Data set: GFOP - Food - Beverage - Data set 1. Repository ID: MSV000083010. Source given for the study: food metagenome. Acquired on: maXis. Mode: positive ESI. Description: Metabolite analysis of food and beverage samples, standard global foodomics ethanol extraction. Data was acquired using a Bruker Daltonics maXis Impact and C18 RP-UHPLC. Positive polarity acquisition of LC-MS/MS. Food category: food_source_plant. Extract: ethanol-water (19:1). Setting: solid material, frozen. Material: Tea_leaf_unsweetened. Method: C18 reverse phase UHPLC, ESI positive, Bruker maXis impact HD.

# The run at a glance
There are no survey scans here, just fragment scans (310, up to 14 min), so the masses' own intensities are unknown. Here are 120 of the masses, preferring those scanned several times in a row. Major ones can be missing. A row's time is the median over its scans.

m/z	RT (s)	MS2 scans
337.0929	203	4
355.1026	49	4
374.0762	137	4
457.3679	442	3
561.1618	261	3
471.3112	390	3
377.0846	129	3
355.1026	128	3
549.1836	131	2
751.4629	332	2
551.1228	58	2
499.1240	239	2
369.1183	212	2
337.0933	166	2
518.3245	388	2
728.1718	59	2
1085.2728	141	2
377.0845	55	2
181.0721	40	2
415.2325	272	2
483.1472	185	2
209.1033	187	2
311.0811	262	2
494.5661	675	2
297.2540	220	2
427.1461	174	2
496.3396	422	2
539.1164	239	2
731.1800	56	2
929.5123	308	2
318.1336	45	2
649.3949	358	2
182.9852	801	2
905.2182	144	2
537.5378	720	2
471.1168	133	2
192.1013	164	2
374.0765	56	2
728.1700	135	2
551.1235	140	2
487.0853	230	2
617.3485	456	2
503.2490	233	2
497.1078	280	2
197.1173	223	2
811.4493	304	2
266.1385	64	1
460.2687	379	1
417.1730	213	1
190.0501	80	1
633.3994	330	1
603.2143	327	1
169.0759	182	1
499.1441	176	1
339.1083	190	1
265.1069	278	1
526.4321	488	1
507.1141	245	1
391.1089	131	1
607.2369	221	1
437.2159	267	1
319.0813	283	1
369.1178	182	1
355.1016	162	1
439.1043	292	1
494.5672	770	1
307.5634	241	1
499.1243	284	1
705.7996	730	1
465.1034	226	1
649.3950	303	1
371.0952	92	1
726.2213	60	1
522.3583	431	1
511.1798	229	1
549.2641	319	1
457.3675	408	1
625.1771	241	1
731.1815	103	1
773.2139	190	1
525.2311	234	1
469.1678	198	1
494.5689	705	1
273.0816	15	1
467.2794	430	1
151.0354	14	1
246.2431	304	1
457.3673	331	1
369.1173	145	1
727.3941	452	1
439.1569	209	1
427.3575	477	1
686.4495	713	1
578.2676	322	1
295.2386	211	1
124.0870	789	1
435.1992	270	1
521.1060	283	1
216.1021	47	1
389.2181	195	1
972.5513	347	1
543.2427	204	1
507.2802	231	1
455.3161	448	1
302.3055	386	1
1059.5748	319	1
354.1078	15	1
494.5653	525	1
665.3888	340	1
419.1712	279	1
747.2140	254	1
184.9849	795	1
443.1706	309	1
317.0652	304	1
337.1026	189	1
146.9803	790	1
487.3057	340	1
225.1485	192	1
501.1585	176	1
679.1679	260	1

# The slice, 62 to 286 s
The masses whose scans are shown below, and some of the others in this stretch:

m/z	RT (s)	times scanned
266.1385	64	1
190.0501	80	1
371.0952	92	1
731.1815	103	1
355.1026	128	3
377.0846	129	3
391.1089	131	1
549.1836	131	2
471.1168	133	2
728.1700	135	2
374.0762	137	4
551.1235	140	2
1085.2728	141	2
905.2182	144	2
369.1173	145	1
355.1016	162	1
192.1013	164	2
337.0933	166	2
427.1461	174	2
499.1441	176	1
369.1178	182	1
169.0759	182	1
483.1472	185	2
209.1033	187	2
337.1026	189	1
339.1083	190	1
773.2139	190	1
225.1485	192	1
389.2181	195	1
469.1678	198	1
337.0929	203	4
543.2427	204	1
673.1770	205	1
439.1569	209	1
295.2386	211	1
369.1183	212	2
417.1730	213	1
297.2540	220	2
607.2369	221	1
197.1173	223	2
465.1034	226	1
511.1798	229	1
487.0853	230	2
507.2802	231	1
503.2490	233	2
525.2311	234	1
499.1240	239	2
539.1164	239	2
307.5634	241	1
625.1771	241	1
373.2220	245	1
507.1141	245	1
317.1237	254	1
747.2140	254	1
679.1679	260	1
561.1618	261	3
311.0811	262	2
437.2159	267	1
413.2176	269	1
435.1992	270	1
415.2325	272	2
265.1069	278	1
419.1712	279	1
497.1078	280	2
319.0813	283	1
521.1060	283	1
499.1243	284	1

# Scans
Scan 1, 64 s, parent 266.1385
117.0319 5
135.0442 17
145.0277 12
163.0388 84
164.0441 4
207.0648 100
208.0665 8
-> Caffeoylcholine, C14H20NO4, [M]+, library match (level 2). SMILES C(=Cc1ccc(O)c(O)c1)C(=O)OCC[N+](C)(C)C.
Annotated peaks: m/z 135.0442 C8H7O2+ (piece *C=Cc1ccc(O)c(O)c1) | m/z 145.0277 C9H5O2+ | m/z 207.0648 C11H11O4+ (piece *CCOC(=O)C=Cc1ccc(O)c(O)c1)

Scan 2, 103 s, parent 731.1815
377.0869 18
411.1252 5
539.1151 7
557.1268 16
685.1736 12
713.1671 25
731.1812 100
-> Composition C32H36NaO18+; not identified further. Confidence 1.00.
Annotated peaks: m/z 377.0869 C18H17O9+ | m/z 411.1252 C17H24NaO10+ | m/z 539.1151 C25H24NaO12+ | m/z 685.1736 C31H34NaO16+ (loss of CH2O2) | m/z 713.1671 C32H34NaO17+ (loss of H2O) | m/z 731.1812 C32H36NaO18+ precursor

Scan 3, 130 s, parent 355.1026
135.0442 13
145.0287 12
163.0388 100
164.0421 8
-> [M+H]+, C16H18O9, O=C(C=Cc1ccc(O)c(O)c1)OC1CC(O)(C(=O)O)CC(O)C1O, Chlorogenic Acid [level 2] Alternative with the same formula: Cryptochlorogenic acid (O=C(C=Cc1ccc(O)c(O)c1)OC1C(O)CC(O)(C(=O)O)CC1O). Compound class: Organic oxygen compounds > Organooxygen compounds.
Annotated peaks: m/z 135.0442 C8H7O2+ | m/z 145.0287 C9H5O2+

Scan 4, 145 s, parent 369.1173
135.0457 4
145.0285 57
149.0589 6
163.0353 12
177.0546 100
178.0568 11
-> 3-O-Feruloylquinic acid, COc1cc(C=CC(=O)OC2CC(O)(C(=O)O)CC(O)C2O)ccc1O or a close isomer (C17H20O9, [M+H]+). Confidence 0.97. Likely class: Organooxygen compounds.
Annotated peaks: m/z 145.0285 C9H5O2+ | m/z 149.0589 C9H9O2+ | m/z 177.0546 C10H9O3+
Ranked candidates for C17H20O9 [M+H]+: 3-O-Feruloylquinic acid, COc1cc(C=CC(=O)OC2CC(O)(C(=O)O)CC(O)C2O)ccc1O: 0.35 | COc1ccc(C=CC(=O)OC2CC(O)(C(=O)O)CC(O)C2O)cc1O: 0.08 | 4-Feruloylquinic acid, COc1cc(C=CC(=O)OC2C(O)CC(O)(C(=O)O)CC2O)ccc1O: 0.04 | something else: 0.53

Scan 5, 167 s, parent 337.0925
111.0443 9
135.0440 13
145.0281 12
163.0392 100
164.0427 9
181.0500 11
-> Ion C16H17O8+, likely [M+H]+ of C16H16O8; structure open. Confidence 0.81. Likely class: Cinnamic acids and derivatives.
Annotated peaks: m/z 111.0443 C6H7O2+ | m/z 135.0440 C8H7O2+ | m/z 145.0281 C9H5O2+ | m/z 181.0500 C9H9O4+
Ranked candidates for C16H16O8 [M+H]+: Dactylifric acid, O=C(C=Cc1ccc(O)c(O)c1)OC1C=C(C(=O)O)CC(O)C1O: 0.14 | 3-Caffeoylquinic acid lactone, O=C(C=Cc1ccc(O)c(O)c1)OC1CC2(O)CC(OC2=O)C1O: 0.09 | 4-o-caffeoylshikimic acid, O=C(C=Cc1ccc(O)c(O)c1)OC1C(O)C=C(C(=O)O)CC1O: 0.07 | O=C(C=Cc1ccc(O)c(O)c1)OC12CC(O)C(O)C(C1)OC2=O: 0.05 | something else: 0.65

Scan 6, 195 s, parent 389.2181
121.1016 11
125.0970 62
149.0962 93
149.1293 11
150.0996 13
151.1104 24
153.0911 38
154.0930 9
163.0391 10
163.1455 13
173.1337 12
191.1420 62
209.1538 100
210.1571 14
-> Best ion formula, uncertain: C19H33O8+. Another ion of the same compound would help confirm this. Confidence 0.84.
Annotated peaks: m/z 121.1016 C9H13+ | m/z 125.0970 C8H13O+ | m/z 149.0962 C10H13O+ | m/z 153.0911 C9H13O2+ | m/z 209.1538 C13H21O2+

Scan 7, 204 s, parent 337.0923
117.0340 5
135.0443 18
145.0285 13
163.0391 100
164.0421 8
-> Composition C16H17O8+; not identified further. Confidence 1.00. Likely class: Cinnamic acids and derivatives.
Annotated peaks: m/z 117.0340 C8H5O+ | m/z 135.0443 C8H7O2+ | m/z 145.0285 C9H5O2+

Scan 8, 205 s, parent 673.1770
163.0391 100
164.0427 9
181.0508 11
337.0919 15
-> Composition C32H33O16+; not identified further. Confidence 0.99.
Annotated peaks: m/z 337.0919 C16H17O8+

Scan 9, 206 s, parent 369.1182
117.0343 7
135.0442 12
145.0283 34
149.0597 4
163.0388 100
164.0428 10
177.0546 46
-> 3-O-Feruloylquinic acid, COc1cc(C=CC(=O)OC2CC(O)(C(=O)O)CC(O)C2O)ccc1O or a close isomer (C17H20O9, [M+H]+). Confidence 0.96. Likely class: Organooxygen compounds.
Annotated peaks: m/z 117.0343 C8H5O+ | m/z 135.0442 C8H7O2+ | m/z 145.0283 C9H5O2+ | m/z 149.0597 C9H9O2+ | m/z 177.0546 C10H9O3+
Ranked candidates for C17H20O9 [M+H]+: 3-O-Feruloylquinic acid, COc1cc(C=CC(=O)OC2CC(O)(C(=O)O)CC(O)C2O)ccc1O: 0.41 | COc1ccc(C=CC(=O)OC2CC(O)(C(=O)O)CC(O)C2O)cc1O: 0.08 | 4-Feruloylquinic acid, COc1cc(C=CC(=O)OC2C(O)CC(O)(C(=O)O)CC2O)ccc1O: 0.04 | something else: 0.47

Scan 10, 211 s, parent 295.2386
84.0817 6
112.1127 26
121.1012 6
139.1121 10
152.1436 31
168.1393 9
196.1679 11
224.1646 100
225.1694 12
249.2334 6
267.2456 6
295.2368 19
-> Ion C17H31N2O2+, likely [M+H]+ of C17H30N2O2; structure open. Confidence 0.91.
Annotated peaks: m/z 84.0817 C5H10N+ | m/z 112.1127 C7H14N+ | m/z 121.1012 C9H13+ | m/z 139.1121 C9H15O+ | m/z 152.1436 C10H18N+ | m/z 168.1393 C10H18NO+ | m/z 224.1646 C13H22NO2+ (loss of C4H9N) | m/z 249.2334 C16H29N2+ (loss of CH2O2) | m/z 295.2368 C17H31N2O2+ precursor

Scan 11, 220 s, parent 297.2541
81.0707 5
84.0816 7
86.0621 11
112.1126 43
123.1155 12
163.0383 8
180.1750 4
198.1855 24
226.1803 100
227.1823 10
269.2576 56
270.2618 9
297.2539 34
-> Composition C17H33N2O2+; not identified further. Confidence 0.91.
Annotated peaks: m/z 81.0707 C6H9+ | m/z 84.0816 C5H10N+ | m/z 112.1126 C7H14N+ | m/z 180.1750 C12H22N+ | m/z 198.1855 C12H24NO+ (loss of C5H9NO) | m/z 226.1803 C13H24NO2+ (loss of C4H9N) | m/z 297.2539 C17H33N2O2+ precursor

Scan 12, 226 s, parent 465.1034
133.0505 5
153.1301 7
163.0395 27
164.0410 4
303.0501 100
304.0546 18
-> Composition C21H21O12+; not identified further. Confidence 1.00.
Annotated peaks: m/z 133.0505 C5H9O4+ | m/z 303.0501 C15H11O7+

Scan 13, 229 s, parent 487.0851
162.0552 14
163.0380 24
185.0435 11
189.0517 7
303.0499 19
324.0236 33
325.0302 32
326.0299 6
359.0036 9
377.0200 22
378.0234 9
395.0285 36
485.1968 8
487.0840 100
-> Composition C21H20NaO12+; not identified further.

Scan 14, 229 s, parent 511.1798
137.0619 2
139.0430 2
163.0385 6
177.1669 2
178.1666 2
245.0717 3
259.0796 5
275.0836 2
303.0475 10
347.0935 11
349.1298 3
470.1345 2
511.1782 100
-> Best ion formula, uncertain: C22H32NaO12+. Confidence 0.72.
Annotated peaks: m/z 259.0796 C9H16NaO7+ | m/z 303.0475 C13H12NaO7+ | m/z 347.0935 C12H20NaO10+ | m/z 349.1298 C18H21O7+ | m/z 511.1782 C22H32NaO12+ precursor

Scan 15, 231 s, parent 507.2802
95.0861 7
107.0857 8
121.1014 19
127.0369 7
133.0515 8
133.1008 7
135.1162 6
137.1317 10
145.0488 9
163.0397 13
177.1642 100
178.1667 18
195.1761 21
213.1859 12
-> Composition C24H43O11+; not identified further. Confidence 1.00.
Annotated peaks: m/z 95.0861 C7H11+ | m/z 107.0857 C8H11+ | m/z 121.1014 C9H13+ | m/z 133.1008 C10H13+ | m/z 135.1162 C10H15+ | m/z 137.1317 C10H17+ | m/z 145.0488 C6H9O4+ | m/z 177.1642 C13H21+ | m/z 213.1859 C13H25O2+

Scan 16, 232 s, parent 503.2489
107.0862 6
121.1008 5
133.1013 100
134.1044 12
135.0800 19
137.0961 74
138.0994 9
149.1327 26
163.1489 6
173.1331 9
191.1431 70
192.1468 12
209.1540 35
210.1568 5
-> Composition C24H39O11+; not identified further. Confidence 1.00. Likely class: Fatty Acyls.
Annotated peaks: m/z 107.0862 C8H11+ | m/z 121.1008 C9H13+ | m/z 133.1013 C10H13+ | m/z 135.0800 C9H11O+ | m/z 137.0961 C9H13O+ | m/z 149.1327 C11H17+ | m/z 163.1489 C12H19+ | m/z 173.1331 C13H17+ | m/z 191.1431 C13H19O+ | m/z 209.1540 C13H21O2+

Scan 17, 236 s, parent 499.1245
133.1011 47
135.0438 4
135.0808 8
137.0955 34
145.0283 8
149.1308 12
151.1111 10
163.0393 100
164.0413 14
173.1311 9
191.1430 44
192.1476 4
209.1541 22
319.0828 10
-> Composition C25H23O11+; not identified further. Confidence 1.00.
Annotated peaks: m/z 133.1011 C10H13+ | m/z 135.0438 C8H7O2+ | m/z 135.0808 C9H11O+ | m/z 137.0955 C9H13O+ | m/z 145.0283 C9H5O2+ | m/z 151.1111 C10H15O+ | m/z 319.0828 C16H15O7+
Ranked candidates: 1,4-Dicaffeoylquinic acid, O=C(C=Cc1ccc(O)c(O)c1)OC1C(O)CC(OC(=O)C=Cc2ccc(O)c(O)c2)(C(=O)O)CC1O as [M+H-H2O]+: 0.11 | Isochlorogenic acid A, O=C(C=Cc1ccc(O)c(O)c1)OC1CC(O)(C(=O)O)CC(OC(=O)C=Cc2ccc(O)c(O)c2)C1O as [M+H-H2O]+: 0.09 | Cynarin, O=C(C=Cc1ccc(O)c(O)c1)OC1CC(OC(=O)C=Cc2ccc(O)c(O)c2)(C(=O)O)CC(O)C1O as [M+H-H2O]+: 0.06 | 3,4-di-O-caffeoylquinic acid, O=C(C=Cc1ccc(O)c(O)c1)OC1CC(O)(C(=O)O)CC(O)C1OC(=O)C=Cc1ccc(O)c(O)c1 as [M+H-H2O]+: 0.06 | 3,4-Dicaffeoyl-1,5-quinolactone, O=C(C=Cc1ccc(O)c(O)c1)OC1CC2(O)CC(OC2=O)C1OC(=O)C=Cc1ccc(O)c(O)c1 as [M+H]+: 0.06 | something else: 0.62

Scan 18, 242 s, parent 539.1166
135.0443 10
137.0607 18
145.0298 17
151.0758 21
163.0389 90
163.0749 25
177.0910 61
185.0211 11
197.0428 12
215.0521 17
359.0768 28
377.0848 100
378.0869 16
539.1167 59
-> [M+Na]+ of C25H24O12; probably Isochlorogenic acid A, O=C(C=Cc1ccc(O)c(O)c1)OC1CC(O)(C(=O)O)CC(OC(=O)C=Cc2ccc(O)c(O)c2)C1O or a near isomer. Confidence 0.82.
Annotated peaks: m/z 135.0443 C8H7O2+ | m/z 137.0607 C8H9O2+ | m/z 151.0758 C9H11O2+ | m/z 163.0749 C10H11O2+ | m/z 177.0910 C11H13O2+ | m/z 185.0211 C9H6NaO3+ | m/z 197.0428 C7H10NaO5+ | m/z 215.0521 C7H12NaO6+ | m/z 359.0768 C18H15O8+ | m/z 377.0848 C16H18NaO9+ | m/z 539.1167 C25H24NaO12+ precursor
Ranked candidates for C25H24O12 [M+Na]+: Isochlorogenic acid A, O=C(C=Cc1ccc(O)c(O)c1)OC1CC(O)(C(=O)O)CC(OC(=O)C=Cc2ccc(O)c(O)c2)C1O: 0.11 | 1,4-Dicaffeoylquinic acid, O=C(C=Cc1ccc(O)c(O)c1)OC1C(O)CC(OC(=O)C=Cc2ccc(O)c(O)c2)(C(=O)O)CC1O: 0.08 | O=C(C=Cc1ccc(O)c(O)c1)OC1CC(O)(C(=O)O)CC(O)C1OC(=O)C=Cc1cccc(O)c1O: 0.04 | 3,4-di-O-caffeoylquinic acid, O=C(C=Cc1ccc(O)c(O)c1)OC1CC(O)(C(=O)O)CC(O)C1OC(=O)C=Cc1ccc(O)c(O)c1: 0.04 | Cynarin, O=C(C=Cc1ccc(O)c(O)c1)OC1CC(OC(=O)C=Cc2ccc(O)c(O)c2)(C(=O)O)CC(O)C1O: 0.03 | something else: 0.70

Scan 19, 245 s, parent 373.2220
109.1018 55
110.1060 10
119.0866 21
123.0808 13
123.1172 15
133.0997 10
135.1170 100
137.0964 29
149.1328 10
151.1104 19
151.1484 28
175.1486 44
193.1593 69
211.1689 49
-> Ion C19H33O7+, likely [M+H]+ of C19H32O7; structure open. Confidence 0.97. Likely class: Fatty Acyls.
Annotated peaks: m/z 109.1018 C8H13+ | m/z 123.0808 C8H11O+ | m/z 123.1172 C9H15+ | m/z 135.1170 C10H15+ | m/z 137.0964 C9H13O+ | m/z 149.1328 C11H17+ | m/z 151.1484 C11H19+ | m/z 175.1486 C13H19+ | m/z 193.1593 C13H21O+ | m/z 211.1689 C13H23O2+
Ranked candidates for C19H32O7 [M+H]+: CC1=CC(=O)CC(C)(C)C1CCC(C)OC1OC(CO)C(O)C(O)C1O: 0.12 | something else: 0.88

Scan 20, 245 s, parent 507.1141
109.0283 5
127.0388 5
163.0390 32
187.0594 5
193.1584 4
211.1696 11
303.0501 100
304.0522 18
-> [M+H]+ of C23H22O13. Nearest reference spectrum Quercetin-3-O-glucosyl-6''-acetate, CC(=O)OCC1OC(Oc2c(-c3ccc(O)c(O)c3)oc3cc(O)cc(O)c3c2=O)C(O)C(O)C1O; the fit is partial, so an isomer is as likely. (Phenylpropanoids and polyketides / Flavonoids).
Annotated peaks: m/z 109.0283 C6H5O2+ | m/z 127.0388 C6H7O3+ | m/z 187.0594 C8H11O5+ | m/z 303.0501 C15H11O7+

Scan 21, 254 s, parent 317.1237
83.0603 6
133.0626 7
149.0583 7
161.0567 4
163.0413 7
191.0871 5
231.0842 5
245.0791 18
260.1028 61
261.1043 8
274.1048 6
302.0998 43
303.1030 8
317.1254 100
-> Ion C15H17N4O4+, likely [M+H]+ of C15H16N4O4; structure open. Confidence 0.91.
Annotated peaks: m/z 83.0603 C4H7N2+ | m/z 133.0626 C7H7N3+• | m/z 149.0583 C7H7N3O+• | m/z 161.0567 C5H9N2O4+ | m/z 245.0791 C12H11N3O3+• | m/z 260.1028 C13H14N3O3+ (loss of C2H3NO) | m/z 302.0998 C14H14N4O4+• | m/z 317.1254 C15H17N4O4+ precursor
Ranked candidates for C15H16N4O4 [M+H]+: COc1cc(-c2nc3c(c(=O)n(C)c(=O)n3C)n2C)ccc1O (in silico): 0.14 | 8-(3,5-dimethoxyphenyl)-1,3-dimethyl-7H-purine-2,6-dione, COc1cc(OC)cc(-c2nc3c([nH]2)c(=O)n(C)c(=O)n3C)c1: 0.05 | 8-(2,4-dimethoxyphenyl)-1,3-dimethyl-7H-purine-2,6-dione, COc1ccc(-c2nc3c([nH]2)c(=O)n(C)c(=O)n3C)c(OC)c1: 0.05 | something else: 0.76

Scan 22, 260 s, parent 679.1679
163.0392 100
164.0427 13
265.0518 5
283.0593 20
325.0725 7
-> Ion C34H31O15+, likely [M+H]+ of C34H30O15; structure open. Confidence 0.86.
Annotated peaks: m/z 283.0593 C16H11O5+
Ranked candidates for C34H30O15 [M+H]+: 1,3,5-Tricaffeoylquinic acid, O=C(C=Cc1ccc(O)c(O)c1)OC1CC(OC(=O)C=Cc2ccc(O)c(O)c2)(C(=O)O)CC(OC(=O)C=Cc2ccc(O)c(O)c2)C1O: 0.25 | 3,4,5-tricaffeoylquinic acid, O=C(C=Cc1ccc(O)c(O)c1)OC1CC(O)(C(=O)O)CC(OC(=O)C=Cc2ccc(O)c(O)c2)C1OC(=O)C=Cc1ccc(O)c(O)c1: 0.24 | O=C(C=Cc1ccc(O)c(O)c1)OC1CC(OC(=O)C=Cc2ccc(O)c(O)c2)(C(=O)O)CC(O)C1OC(=O)C=Cc1ccc(O)c(O)c1: 0.07 | O=C(C=Cc1ccc(O)c(O)c1)OC1CCC(O)(C(=O)O)C(OC(=O)C=Cc2ccc(O)c(O)c2)C1OC(=O)C=Cc1ccc(O)c(O)c1: 0.04 | something else: 0.40

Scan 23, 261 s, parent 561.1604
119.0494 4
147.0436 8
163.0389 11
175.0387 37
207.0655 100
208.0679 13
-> Composition C27H29O13+; not identified further. Confidence 1.00. Likely class: Organooxygen compounds.
Annotated peaks: m/z 119.0494 C8H7O+ | m/z 147.0436 C9H7O2+ | m/z 175.0387 C10H7O3+ | m/z 207.0655 C11H11O4+

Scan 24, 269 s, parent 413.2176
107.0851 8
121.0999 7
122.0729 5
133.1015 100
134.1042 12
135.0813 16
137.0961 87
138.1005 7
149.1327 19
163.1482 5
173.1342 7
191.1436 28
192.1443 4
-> Ion C21H33O8+, likely [M+H]+ of C21H32O8; structure open. Confidence 0.98. Likely class: Fatty Acyls.
Annotated peaks: m/z 107.0851 C8H11+ | m/z 133.1015 C10H13+ | m/z 135.0813 C9H11O+ | m/z 137.0961 C9H13O+ | m/z 149.1327 C11H17+ | m/z 163.1482 C12H19+ | m/z 191.1436 C13H19O+
Ranked candidates for C21H32O8 [M+H]+: CC(=O)OCC1OC(OC(C)C=CC2C(C)=CC(=O)CC2(C)C)C(O)C(O)C1O: 0.22 | something else: 0.78

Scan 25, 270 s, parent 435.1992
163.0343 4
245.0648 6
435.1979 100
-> Appears at about the same time as scan 24, and the two masses fit one molecule, C21H32O8, as [M+H]+ there and [M+Na]+ here. That would make the ion C21H32NaO8+.
Annotated peaks: m/z 245.0648 C10H13O7+ | m/z 435.1979 C21H32NaO8+ precursor

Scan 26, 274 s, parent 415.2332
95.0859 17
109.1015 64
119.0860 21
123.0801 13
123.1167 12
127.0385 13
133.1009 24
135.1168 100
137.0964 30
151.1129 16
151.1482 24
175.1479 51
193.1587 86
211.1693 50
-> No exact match. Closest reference: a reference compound, CC1=C(CCC(C)OC2OC(CO)C(O)C(O)C2O)C(C)(C)CC(=O)C1 ([M+H]+ 373.2221), shifted by +42.0106 (+C2H2O). Formula C21H34O8, [M+H]+.
Annotated peaks: m/z 95.0859 C7H11+ | m/z 109.1015 C8H13+ | m/z 119.0860 C9H11+ | m/z 123.0801 C8H11O+ | m/z 123.1167 C9H15+ | m/z 127.0385 C6H7O3+ | m/z 133.1009 C10H13+ | m/z 135.1168 C10H15+ | m/z 137.0964 C9H13O+ | m/z 151.1482 C11H19+ | m/z 175.1479 C13H19+ | m/z 193.1587 C13H21O+ | m/z 211.1693 C13H23O2+

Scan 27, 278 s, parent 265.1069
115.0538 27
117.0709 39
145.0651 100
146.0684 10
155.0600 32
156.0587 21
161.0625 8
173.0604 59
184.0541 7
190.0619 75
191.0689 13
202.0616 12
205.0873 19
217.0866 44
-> Composition C14H17O5+; not identified further. Confidence 0.97.
Annotated peaks: m/z 115.0538 C9H7+ | m/z 117.0709 C9H9+ | m/z 145.0651 C10H9O+ | m/z 173.0604 C11H9O2+ (loss of C3H8O3) | m/z 190.0619 C11H10O3+• | m/z 202.0616 C12H10O3+• | m/z 217.0866 C13H13O3+ (loss of CH4O2)
Ranked candidates: COC(=O)C=CC=Cc1cc(OC)c(O)c(OC)c1 as [M+H]+: 0.06 | COc1cc(C2OCC3C(O)OCC23)cc(OC)c1O as [M+H-H2O]+: 0.05 | something else: 0.89

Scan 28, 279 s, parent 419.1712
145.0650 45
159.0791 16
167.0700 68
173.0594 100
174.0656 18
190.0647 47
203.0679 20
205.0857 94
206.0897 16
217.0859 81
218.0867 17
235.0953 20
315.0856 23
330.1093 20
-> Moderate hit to syringaresinol, COc1cc(C2OCC3C(c4cc(OC)c(O)c(OC)c4)OCC23)cc(OC)c1O; C22H26O8 as [M+H]+. The formula is firmer than the structure. Class: Lignans, neolignans and related compounds / Furanoid lignans.
Annotated peaks: m/z 145.0650 C10H9O+ | m/z 167.0700 C9H11O3+ | m/z 173.0594 C11H9O2+ | m/z 205.0857 C12H13O3+ | m/z 217.0859 C13H13O3+ | m/z 315.0856 C17H15O6+ | m/z 330.1093 C18H18O6+•

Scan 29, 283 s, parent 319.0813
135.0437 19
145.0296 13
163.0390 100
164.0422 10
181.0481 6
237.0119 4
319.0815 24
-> Composition C16H15O7+; not identified further. Confidence 0.93. Likely class: Cinnamic acids and derivatives.
Annotated peaks: m/z 135.0437 C8H7O2+ | m/z 319.0815 C16H15O7+ precursor

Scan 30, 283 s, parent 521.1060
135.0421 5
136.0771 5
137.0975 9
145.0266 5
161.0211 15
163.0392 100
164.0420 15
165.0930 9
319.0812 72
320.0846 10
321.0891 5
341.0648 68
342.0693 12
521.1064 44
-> Ion C25H22NaO11+, likely [M+Na]+ of C25H22O11; structure open. Confidence 0.96. Likely class: Cinnamic acids and derivatives.
Annotated peaks: m/z 135.0421 C6H8NaO2+ | m/z 145.0266 C7H6NaO2+ | m/z 161.0211 C7H6NaO3+ | m/z 319.0812 C16H15O7+ | m/z 321.0891 C21H14NaO2+ | m/z 521.1064 C25H22NaO11+ precursor
Ranked candidates for C25H22O11 [M+Na]+: O=C(C=Cc1ccc(O)c(O)c1)OC1C=C(C(=O)O)CC(OC(=O)C=Cc2ccc(O)c(O)c2)C1O: 0.21 | 3,4-Dicaffeoyl-1,5-quinolactone, O=C(C=Cc1ccc(O)c(O)c1)OC1CC2(O)CC(OC2=O)C1OC(=O)C=Cc1ccc(O)c(O)c1: 0.05 | O=C(C=Cc1ccc(O)c(O)c1)OC1CC(C(=O)O)=CC(O)C1OC(=O)C=Cc1ccc(O)c(O)c1 (in silico): 0.05 | O=C(C=Cc1ccc(O)c(O)c1)OC1C=CC(O)(C(=O)O)CC1OC(=O)C=Cc1ccc(O)c(O)c1: 0.04 | something else: 0.65

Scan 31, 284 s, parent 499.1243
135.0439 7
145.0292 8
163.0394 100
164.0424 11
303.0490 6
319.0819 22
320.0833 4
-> Comes out with scan 30, and together they fit one molecule, C25H22O11, as [M+Na]+ there and [M+H]+ here. From this scan alone: Putatively Isochlorogenic acid A (C25H24O12, [M+H-H2O]+): C(=Cc1ccc(O)c(O)c1)C(=O)OC1CC(O)(C(=O)O)CC(OC(=O)C=Cc2ccc(O)c(O)c2)C1O Could also be Cynarin (O=C(C=Cc1ccc(O)c(O)c1)OC1CC(OC(=O)C=Cc2ccc(O)c(O)c2)(C(=O)O)CC(O)C1O). Belongs to Organooxygen compounds.
Annotated peaks: m/z 135.0439 C8H7O2+ | m/z 145.0292 C9H5O2+ | m/z 319.0819 C16H15O7+

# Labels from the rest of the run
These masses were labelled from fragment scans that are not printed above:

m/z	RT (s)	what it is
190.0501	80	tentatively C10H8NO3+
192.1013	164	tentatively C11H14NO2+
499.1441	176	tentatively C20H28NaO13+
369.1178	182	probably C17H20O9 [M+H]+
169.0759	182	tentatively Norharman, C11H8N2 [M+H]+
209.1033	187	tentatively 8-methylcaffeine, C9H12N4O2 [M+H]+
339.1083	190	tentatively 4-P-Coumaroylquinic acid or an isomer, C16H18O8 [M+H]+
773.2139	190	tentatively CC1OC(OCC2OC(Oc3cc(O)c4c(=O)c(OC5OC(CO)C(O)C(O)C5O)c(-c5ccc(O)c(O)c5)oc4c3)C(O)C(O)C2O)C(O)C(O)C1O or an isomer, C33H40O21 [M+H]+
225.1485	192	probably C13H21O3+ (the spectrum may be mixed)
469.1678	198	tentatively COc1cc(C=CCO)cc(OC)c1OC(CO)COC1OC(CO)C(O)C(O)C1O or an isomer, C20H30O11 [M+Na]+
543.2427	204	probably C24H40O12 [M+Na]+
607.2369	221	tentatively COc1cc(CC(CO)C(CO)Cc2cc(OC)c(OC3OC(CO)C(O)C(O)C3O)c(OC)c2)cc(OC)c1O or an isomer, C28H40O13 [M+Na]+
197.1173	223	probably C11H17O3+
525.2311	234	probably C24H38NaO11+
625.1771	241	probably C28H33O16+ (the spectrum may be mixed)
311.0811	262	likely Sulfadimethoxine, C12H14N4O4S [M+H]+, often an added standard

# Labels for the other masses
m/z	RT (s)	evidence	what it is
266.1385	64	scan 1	putatively Caffeoylcholine, C14H20NO4 [M]+
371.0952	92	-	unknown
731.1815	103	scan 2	C32H36NaO18+
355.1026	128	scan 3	putatively Chlorogenic Acid or an isomer, C16H18O9 [M+H]+
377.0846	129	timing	probably [M+Na]+ of the molecule that gives 355.1026 (putatively Chlorogenic Acid or an isomer)
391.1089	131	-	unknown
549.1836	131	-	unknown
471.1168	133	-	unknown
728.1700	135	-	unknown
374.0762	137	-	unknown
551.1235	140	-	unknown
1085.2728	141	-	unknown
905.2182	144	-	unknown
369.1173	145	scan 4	3-O-Feruloylquinic acid or an isomer, C17H20O9 [M+H]+
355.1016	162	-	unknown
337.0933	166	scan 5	probably C16H16O8 [M+H]+
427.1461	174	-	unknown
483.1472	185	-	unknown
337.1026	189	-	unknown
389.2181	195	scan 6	tentatively C19H33O8+
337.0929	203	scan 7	C16H17O8+
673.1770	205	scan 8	C32H33O16+
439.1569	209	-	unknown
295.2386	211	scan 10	probably C17H30N2O2 [M+H]+
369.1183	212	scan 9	3-O-Feruloylquinic acid or an isomer, C17H20O9 [M+H]+
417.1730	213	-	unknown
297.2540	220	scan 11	C17H33N2O2+
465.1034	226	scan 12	C21H21O12+
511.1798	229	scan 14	tentatively C22H32NaO12+
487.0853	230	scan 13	probably C21H20NaO12+
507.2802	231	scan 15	C24H43O11+
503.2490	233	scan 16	C24H39O11+
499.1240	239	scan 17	C25H23O11+
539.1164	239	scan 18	likely Isochlorogenic acid A or an isomer, C25H24O12 [M+Na]+
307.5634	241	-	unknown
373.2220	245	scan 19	probably C19H32O7 [M+H]+
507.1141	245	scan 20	tentatively Quercetin-3-O-glucosyl-6''-acetate or an isomer, C23H22O13 [M+H]+
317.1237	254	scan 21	probably C15H16N4O4 [M+H]+
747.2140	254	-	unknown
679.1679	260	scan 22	probably C34H30O15 [M+H]+
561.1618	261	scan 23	C27H29O13+
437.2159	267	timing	probably [M+Na]+ of the molecule that gives 415.2325 (C21H34O8)
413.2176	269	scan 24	probably C21H32O8 [M+H]+
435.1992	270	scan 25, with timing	probably [M+Na]+ of the molecule that gives 413.2176 (C21H32O8)
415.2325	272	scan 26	probably C21H34O8 [M+H]+
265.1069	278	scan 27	C14H17O5+
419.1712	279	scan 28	tentatively syringaresinol or an isomer, C22H26O8 [M+H]+
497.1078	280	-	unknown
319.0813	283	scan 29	C16H15O7+
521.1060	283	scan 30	probably C25H22O11 [M+Na]+
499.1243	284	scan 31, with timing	putatively Isochlorogenic acid A or an isomer, C25H24O12 [M+H-H2O]+, though it may just be [M+H]+ of the molecule that gives 521.1060 (C25H22O11)

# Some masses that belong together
- At 128 s, 2 masses probably come from one molecule, putatively Chlorogenic Acid or an isomer (C16H18O9): 355.1026 [M+H]+ and 377.0846 [M+Na]+.
- At 269 s, 2 masses probably come from one molecule, C21H32O8: 413.2176 [M+H]+ and 435.1992 [M+Na]+.
- At 272 s, 2 masses probably come from one molecule, C21H34O8: 415.2325 [M+H]+ and 437.2159 [M+Na]+.